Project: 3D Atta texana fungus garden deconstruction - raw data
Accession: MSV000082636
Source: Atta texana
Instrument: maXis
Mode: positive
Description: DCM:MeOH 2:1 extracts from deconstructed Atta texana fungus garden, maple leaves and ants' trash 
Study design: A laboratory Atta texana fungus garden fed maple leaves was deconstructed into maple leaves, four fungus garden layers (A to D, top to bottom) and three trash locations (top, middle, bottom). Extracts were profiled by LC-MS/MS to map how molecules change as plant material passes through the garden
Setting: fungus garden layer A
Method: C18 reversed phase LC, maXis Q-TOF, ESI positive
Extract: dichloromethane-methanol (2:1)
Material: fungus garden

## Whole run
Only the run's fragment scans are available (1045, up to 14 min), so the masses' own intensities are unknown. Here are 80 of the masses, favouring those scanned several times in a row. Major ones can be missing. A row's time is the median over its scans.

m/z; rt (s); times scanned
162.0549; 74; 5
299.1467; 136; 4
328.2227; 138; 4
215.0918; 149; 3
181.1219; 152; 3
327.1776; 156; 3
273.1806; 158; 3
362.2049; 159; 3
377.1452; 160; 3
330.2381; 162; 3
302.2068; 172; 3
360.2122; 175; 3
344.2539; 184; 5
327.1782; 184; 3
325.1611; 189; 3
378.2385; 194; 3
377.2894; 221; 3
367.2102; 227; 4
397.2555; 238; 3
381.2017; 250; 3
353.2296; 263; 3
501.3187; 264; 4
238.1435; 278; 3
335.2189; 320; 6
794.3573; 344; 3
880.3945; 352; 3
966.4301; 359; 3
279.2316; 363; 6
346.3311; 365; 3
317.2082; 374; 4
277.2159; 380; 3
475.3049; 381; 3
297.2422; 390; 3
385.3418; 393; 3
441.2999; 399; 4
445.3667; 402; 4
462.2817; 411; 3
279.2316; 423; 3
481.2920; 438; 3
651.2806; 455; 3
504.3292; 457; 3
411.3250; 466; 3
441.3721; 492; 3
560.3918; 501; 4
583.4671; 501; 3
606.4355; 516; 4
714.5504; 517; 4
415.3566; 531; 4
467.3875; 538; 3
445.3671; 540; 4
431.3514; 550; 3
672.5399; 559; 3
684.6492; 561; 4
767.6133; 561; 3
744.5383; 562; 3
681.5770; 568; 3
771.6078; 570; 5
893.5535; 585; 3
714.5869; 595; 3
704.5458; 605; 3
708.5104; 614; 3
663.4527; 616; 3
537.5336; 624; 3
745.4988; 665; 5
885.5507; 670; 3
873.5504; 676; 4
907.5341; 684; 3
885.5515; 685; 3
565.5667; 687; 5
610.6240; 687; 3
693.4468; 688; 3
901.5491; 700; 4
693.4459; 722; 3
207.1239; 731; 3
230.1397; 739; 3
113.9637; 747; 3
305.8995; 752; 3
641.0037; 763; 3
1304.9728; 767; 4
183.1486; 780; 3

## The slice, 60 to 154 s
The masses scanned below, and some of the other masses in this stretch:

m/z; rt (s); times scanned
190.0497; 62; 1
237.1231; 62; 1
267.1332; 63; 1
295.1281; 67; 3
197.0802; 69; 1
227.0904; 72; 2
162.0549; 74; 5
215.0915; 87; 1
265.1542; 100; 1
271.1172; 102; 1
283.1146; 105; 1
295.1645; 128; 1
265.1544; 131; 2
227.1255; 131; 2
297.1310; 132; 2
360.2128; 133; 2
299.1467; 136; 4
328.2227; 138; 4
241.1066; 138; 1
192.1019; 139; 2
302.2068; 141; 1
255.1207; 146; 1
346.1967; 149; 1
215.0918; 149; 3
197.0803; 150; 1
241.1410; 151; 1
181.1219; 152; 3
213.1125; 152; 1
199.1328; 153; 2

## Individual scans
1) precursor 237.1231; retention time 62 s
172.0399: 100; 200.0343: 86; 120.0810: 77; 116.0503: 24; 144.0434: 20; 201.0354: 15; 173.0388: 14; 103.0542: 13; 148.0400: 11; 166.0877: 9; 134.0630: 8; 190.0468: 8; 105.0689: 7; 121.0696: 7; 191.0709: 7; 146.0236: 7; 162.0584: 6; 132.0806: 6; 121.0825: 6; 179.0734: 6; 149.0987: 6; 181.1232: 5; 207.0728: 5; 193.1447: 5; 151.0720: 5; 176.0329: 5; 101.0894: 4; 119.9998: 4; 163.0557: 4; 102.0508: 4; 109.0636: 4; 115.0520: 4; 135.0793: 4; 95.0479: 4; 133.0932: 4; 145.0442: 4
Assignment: Ion formula probably C12H17N2O3+. The call may need more than this one scan. Much of the strong signal is not assigned to this ion.

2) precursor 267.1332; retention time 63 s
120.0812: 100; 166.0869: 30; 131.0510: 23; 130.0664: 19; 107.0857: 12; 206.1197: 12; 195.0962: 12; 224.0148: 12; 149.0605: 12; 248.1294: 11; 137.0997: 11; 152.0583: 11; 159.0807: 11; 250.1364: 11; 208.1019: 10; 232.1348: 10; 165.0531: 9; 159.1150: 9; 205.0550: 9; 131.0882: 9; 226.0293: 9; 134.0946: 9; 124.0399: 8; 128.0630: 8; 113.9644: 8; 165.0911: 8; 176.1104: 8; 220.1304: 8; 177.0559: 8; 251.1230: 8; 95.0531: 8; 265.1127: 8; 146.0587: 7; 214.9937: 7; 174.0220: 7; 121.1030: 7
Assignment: Ion formula probably C13H19N2O4+. Likely class: Carboxylic acids and derivatives.
Annotated peaks: 107.0857 C8H11+ | 120.0812 C8H10N+ | 124.0399 C6H6NO2+ | 149.0605 C9H9O2+ | 152.0583 C7H8N2O2+• | 159.0807 C11H11O+ | 165.0911 C10H13O2+ | 166.0869 C9H12NO2+

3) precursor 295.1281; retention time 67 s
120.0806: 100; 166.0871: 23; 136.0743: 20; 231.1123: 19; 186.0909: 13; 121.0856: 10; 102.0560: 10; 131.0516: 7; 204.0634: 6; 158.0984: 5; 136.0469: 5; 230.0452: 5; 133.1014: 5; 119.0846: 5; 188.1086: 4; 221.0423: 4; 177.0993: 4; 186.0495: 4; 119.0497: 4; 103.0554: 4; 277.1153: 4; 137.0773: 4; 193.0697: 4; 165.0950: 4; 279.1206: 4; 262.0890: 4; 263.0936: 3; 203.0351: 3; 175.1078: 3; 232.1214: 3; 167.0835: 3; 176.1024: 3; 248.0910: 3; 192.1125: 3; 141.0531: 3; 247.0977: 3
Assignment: C14H19N2O5+; most likely C14H18N2O5 as [M+H]+. No structure assigned. Likely class: Carboxylic acids and derivatives.
Annotated peaks: 119.0497 C8H7O+ | 119.0846 C9H11+ | 120.0806 C8H10N+ | 133.1014 C10H13+ | 166.0871 C9H12NO2+ | 186.0909 C12H12NO+ | 231.1123 C13H15N2O2+
Chance of each structure for C14H18N2O5 [M+H]+: Glutamylphenylalanine, NC(CCC(=O)NC(Cc1ccccc1)C(=O)O)C(=O)O (34%) | 4-amino-4-[(1-carboxy-2-phenylethyl)carbamoyl]butanoic acid, NC(CCC(=O)O)C(=O)NC(Cc1ccccc1)C(=O)O (4%) | not listed (62%)

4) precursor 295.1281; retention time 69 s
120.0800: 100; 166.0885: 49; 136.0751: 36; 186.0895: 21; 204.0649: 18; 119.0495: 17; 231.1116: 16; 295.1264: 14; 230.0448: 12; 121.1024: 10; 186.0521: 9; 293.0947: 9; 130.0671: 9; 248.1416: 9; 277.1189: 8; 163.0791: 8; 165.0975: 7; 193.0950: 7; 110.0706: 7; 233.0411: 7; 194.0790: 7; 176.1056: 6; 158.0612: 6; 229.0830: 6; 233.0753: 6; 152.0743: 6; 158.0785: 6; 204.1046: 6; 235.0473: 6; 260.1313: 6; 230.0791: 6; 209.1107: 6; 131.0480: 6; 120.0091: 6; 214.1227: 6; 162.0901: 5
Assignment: C14H19N2O5+; most likely C14H18N2O5 as [M+H]+. No structure assigned. Likely class: Carboxylic acids and derivatives.
Annotated peaks: 119.0495 C8H7O+ | 120.0800 C8H10N+ | 136.0751 C8H10NO+ | 204.0649 C11H10NO3+ | 231.1116 C13H15N2O2+ | 277.1189 C14H17N2O4+ | 295.1264 precursor
Chance of each structure for C14H18N2O5 [M+H]+: Glutamylphenylalanine, NC(CCC(=O)NC(Cc1ccccc1)C(=O)O)C(=O)O (34%) | not listed (66%)

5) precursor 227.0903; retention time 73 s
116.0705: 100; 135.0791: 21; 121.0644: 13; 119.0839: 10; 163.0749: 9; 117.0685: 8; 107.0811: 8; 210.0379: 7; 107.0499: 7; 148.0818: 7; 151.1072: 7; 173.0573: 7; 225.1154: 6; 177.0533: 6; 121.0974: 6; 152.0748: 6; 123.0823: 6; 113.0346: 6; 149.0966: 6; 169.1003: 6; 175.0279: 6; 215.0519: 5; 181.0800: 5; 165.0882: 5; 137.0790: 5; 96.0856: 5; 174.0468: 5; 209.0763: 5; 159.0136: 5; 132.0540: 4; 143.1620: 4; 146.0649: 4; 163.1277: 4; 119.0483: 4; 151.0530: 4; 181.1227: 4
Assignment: The ion is C11H15O5+. This scan alone may not settle the call. Much of the strong signal is not assigned to this ion.

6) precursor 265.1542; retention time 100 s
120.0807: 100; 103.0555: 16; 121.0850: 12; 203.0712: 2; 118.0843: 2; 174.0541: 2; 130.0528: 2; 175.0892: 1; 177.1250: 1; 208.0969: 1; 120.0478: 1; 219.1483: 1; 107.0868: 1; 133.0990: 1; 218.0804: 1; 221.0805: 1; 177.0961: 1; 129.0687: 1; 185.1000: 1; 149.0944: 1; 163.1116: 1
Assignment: C14H21N2O3+; most likely C14H20N2O3 as [M+H]+. No structure assigned. Likely class: Carboxylic acids and derivatives. This scan alone may not settle the call.
Annotated peaks: 120.0807 C8H10N+
Chance of each structure for C14H20N2O3 [M+H]+: 2-(butylcarbamoylamino)-3-phenylpropanoic acid, CCCCNC(=O)NC(Cc1ccccc1)C(=O)O (17%) | Phenylalanylvaline, CC(C)C(NC(=O)C(N)Cc1ccccc1)C(=O)O (13%) | 2-(butan-2-ylcarbamoylamino)-3-phenylpropanoic acid, CCC(C)NC(=O)NC(Cc1ccccc1)C(=O)O (4%) | Phenamide, CC(C)(N)CC(=O)NC(Cc1ccccc1)C(=O)O (3%) | not listed (63%)

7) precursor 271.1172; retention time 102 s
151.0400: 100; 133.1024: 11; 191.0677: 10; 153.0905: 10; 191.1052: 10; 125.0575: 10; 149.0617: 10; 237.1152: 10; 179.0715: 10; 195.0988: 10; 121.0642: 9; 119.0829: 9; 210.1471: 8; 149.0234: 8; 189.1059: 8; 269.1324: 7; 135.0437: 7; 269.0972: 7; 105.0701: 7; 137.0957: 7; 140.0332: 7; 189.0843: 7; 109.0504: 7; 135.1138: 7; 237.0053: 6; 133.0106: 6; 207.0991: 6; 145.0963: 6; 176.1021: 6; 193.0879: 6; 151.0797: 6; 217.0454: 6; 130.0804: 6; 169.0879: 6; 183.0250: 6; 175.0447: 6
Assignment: Ion formula probably C13H19O6+. This scan alone may not settle the call.

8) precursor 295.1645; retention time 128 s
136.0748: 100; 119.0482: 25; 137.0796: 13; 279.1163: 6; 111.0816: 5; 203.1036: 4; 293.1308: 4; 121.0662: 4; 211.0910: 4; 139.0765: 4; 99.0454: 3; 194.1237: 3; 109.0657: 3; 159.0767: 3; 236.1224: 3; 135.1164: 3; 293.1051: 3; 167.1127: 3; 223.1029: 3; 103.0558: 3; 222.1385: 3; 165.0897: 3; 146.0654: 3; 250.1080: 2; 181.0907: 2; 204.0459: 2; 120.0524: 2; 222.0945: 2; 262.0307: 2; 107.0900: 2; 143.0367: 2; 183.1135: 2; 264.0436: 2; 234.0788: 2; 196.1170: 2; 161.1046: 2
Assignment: [M+H]+ of C15H22N2O4; a weak lead is H-Tyr-Ile-OH, CCC(C)C(NC(=O)C(N)Cc1ccc(O)cc1)C(=O)O or something close to it. Likely class: Carboxylic acids and derivatives.
Annotated peaks: 119.0482 C8H7O+ | 136.0748 C8H10NO+

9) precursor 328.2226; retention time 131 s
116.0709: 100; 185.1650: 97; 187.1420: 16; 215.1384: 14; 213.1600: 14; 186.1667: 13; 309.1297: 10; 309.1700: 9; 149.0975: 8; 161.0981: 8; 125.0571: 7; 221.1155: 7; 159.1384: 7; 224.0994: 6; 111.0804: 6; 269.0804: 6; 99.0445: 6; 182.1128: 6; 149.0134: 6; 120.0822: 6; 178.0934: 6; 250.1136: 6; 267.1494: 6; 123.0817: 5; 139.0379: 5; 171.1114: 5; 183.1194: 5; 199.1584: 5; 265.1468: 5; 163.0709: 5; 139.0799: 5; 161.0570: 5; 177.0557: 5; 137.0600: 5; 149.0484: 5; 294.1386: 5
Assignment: C16H30N3O4+; most likely C16H29N3O4 as [M+H]+. No structure assigned. Likely class: Carboxylic acids and derivatives.
Annotated peaks: 99.0445 C5H7O2+ | 111.0804 C7H11O+ | 116.0709 C5H10NO2+ | 137.0600 C8H9O2+ | 139.0379 C7H7O3+ | 159.1384 C9H19O2+ | 163.0709 C5H11N2O4+ | 182.1128 C5H16N3O4+ | 185.1650 C10H21N2O+ | 213.1600 C11H21N2O2+ | 215.1384 C10H19N2O3+
Chance of each structure for C16H29N3O4 [M+H]+: Ile-Val-Pro, CCC(C)C(N)C(=O)NC(C(=O)N1CCCC1C(=O)O)C(C)C (28%) | Leu-Val-Pro, CC(C)CC(N)C(=O)NC(C(=O)N1CCCC1C(=O)O)C(C)C (16%) | Val-Ile-Pro, CCC(C)C(NC(=O)C(N)C(C)C)C(=O)N1CCCC1C(=O)O (10%) | Val-Leu-Pro, CC(C)CC(NC(=O)C(N)C(C)C)C(=O)N1CCCC1C(=O)O (7%) | not listed (39%)

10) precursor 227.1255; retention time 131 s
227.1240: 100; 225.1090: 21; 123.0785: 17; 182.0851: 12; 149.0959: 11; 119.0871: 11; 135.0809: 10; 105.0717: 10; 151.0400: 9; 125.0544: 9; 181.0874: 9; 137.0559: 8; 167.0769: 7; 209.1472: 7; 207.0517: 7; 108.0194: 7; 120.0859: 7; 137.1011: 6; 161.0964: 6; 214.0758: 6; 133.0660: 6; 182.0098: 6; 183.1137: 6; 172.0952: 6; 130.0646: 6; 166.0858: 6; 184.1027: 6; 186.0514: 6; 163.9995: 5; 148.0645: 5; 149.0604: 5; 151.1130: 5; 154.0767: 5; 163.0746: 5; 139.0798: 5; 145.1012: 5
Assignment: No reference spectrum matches. No confident formula. By mass alone: 130.0646 C9H8N+. Commonly read as 130.0646 (indole methylene), though other structures fit.

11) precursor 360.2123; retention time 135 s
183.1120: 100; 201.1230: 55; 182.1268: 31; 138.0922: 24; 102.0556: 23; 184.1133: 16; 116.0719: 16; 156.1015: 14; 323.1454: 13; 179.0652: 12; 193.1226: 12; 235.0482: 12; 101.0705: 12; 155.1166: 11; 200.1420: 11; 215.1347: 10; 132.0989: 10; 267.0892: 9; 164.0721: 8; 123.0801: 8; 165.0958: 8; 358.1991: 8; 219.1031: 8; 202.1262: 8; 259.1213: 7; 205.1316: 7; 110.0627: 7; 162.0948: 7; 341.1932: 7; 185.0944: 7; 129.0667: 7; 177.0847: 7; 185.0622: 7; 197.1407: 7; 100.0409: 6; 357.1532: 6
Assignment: Ion formula probably C16H30N3O6+.
Annotated peaks: 101.0705 C4H9N2O+ | 102.0556 C4H8NO2+ | 123.0801 C8H11O+ | 129.0667 C5H9N2O2+ | 138.0922 C8H12NO+ | 156.1015 C8H14NO2+ | 179.0652 C5H11N2O5+ | 183.1120 C9H15N2O2+ | 193.1226 C12H17O2+ | 201.1230 C9H17N2O3+
Chance of each structure for C16H29N3O6 [M+H]+: Glu-Val-Leu, CC(C)CC(NC(=O)C(NC(=O)C(N)CCC(=O)O)C(C)C)C(=O)O (12%) | Glu-Val-Ile, CCC(C)C(NC(=O)C(NC(=O)C(N)CCC(=O)O)C(C)C)C(=O)O (7%) | Asp-Ile-Leu, CCC(C)C(NC(=O)C(N)CC(=O)O)C(=O)NC(CC(C)C)C(=O)O (5%) | not listed (76%)

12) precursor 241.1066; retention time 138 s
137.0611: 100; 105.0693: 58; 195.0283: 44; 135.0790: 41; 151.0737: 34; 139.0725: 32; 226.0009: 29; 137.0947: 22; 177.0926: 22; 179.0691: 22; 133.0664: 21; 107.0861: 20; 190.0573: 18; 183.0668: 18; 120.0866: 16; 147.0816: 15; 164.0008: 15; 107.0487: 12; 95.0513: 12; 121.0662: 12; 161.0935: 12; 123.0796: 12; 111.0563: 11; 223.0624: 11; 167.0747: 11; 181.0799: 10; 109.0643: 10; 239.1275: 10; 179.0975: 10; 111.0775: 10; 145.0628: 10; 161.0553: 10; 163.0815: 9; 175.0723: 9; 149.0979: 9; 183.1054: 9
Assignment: The ion is C12H17O5+.

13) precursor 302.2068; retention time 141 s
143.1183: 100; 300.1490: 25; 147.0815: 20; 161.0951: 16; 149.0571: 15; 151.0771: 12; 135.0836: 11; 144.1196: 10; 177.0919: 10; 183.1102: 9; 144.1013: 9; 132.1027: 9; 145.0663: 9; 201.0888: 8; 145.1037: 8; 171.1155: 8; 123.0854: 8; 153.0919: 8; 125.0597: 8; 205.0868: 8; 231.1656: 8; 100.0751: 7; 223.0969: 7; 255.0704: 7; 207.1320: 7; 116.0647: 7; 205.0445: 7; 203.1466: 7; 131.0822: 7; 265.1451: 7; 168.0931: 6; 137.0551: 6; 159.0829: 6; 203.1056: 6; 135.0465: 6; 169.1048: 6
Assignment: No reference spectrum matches. No confident formula. By mass alone: 143.1183 C7H15N2O+, 125.0597 C7H9O2+.

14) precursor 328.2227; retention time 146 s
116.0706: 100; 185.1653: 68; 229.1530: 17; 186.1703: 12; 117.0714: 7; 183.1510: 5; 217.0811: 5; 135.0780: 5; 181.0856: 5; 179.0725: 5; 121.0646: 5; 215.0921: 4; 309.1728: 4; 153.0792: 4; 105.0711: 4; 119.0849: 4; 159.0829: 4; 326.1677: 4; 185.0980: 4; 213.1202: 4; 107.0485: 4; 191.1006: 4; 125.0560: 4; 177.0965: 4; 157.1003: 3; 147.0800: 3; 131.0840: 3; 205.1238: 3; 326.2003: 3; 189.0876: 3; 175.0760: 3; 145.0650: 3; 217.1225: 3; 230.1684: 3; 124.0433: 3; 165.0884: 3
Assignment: C16H30N3O4+; most likely C16H29N3O4 as [M+H]+. No structure assigned.
Annotated peaks: 116.0706 C5H10NO2+ | 119.0849 C9H11+ | 121.0646 C8H9O+ | 181.0856 C10H13O3+ | 185.1653 C10H21N2O+
Chance of each structure for C16H29N3O4 [M+H]+: Ile-Val-Pro, CCC(C)C(N)C(=O)NC(C(=O)N1CCCC1C(=O)O)C(C)C (19%) | Val-Ile-Pro, CCC(C)C(NC(=O)C(N)C(C)C)C(=O)N1CCCC1C(=O)O (12%) | Val-Leu-Pro, CC(C)CC(NC(=O)C(N)C(C)C)C(=O)N1CCCC1C(=O)O (10%) | Leu-Val-Pro, CC(C)CC(N)C(=O)NC(C(=O)N1CCCC1C(=O)O)C(C)C (9%) | not listed (50%)

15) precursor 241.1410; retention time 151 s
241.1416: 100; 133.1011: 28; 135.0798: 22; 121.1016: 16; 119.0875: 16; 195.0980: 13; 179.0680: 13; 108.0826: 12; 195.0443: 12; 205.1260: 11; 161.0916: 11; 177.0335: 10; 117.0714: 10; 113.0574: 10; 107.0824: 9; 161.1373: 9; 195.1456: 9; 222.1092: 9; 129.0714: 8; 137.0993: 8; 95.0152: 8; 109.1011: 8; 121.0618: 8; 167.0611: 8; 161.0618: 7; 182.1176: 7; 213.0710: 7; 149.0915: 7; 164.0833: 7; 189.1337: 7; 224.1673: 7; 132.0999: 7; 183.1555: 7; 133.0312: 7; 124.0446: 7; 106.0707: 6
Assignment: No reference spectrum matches. No confident formula.

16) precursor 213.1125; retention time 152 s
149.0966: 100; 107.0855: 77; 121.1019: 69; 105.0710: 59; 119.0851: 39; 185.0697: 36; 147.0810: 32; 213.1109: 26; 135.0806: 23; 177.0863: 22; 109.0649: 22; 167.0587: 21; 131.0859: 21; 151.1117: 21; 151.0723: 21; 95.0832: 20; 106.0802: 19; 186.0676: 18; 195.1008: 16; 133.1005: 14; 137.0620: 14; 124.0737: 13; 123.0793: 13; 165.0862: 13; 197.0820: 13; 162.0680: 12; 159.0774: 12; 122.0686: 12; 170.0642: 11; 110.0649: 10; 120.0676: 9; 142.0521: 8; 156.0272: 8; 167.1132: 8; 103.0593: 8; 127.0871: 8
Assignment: Ion formula probably C11H17O4+.
Annotated peaks: 107.0855 C8H11+ | 109.0649 C7H9O+ | 119.0851 C9H11+ | 121.1019 C9H13+ | 131.0859 C10H11+ | 133.1005 C10H13+ | 135.0806 C9H11O+ | 147.0810 C10H11O+ | 149.0966 C10H13O+ | 151.1117 C10H15O+ | 162.0680 C10H10O2+• | 195.1008 C11H15O3+ | 213.1109 precursor

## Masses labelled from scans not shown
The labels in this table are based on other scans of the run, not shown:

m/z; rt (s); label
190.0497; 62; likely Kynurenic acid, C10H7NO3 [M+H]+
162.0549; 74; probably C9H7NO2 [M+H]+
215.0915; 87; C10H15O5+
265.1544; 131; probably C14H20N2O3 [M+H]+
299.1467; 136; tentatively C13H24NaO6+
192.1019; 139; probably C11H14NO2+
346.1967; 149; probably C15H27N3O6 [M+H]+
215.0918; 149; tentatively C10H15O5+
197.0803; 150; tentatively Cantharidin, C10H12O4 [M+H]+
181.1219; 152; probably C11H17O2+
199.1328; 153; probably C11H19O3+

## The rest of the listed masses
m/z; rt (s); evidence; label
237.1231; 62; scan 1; tentatively C12H17N2O3+ (the spectrum may be mixed)
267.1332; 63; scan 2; tentatively C13H19N2O4+
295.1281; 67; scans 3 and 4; probably C14H18N2O5 [M+H]+
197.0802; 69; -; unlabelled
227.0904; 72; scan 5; probably C11H15O5+ (the spectrum may be mixed)
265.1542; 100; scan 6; probably C14H20N2O3 [M+H]+
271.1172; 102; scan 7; tentatively C13H19O6+
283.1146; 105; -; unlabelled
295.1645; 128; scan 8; tentatively H-Tyr-Ile-OH or an isomer, C15H22N2O4 [M+H]+
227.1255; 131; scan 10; unlabelled
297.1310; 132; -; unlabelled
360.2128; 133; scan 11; tentatively C16H30N3O6+
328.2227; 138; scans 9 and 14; probably C16H29N3O4 [M+H]+
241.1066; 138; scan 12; probably C12H17O5+
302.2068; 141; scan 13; unlabelled
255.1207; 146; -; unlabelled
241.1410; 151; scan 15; unlabelled
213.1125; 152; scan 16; tentatively C11H17O4+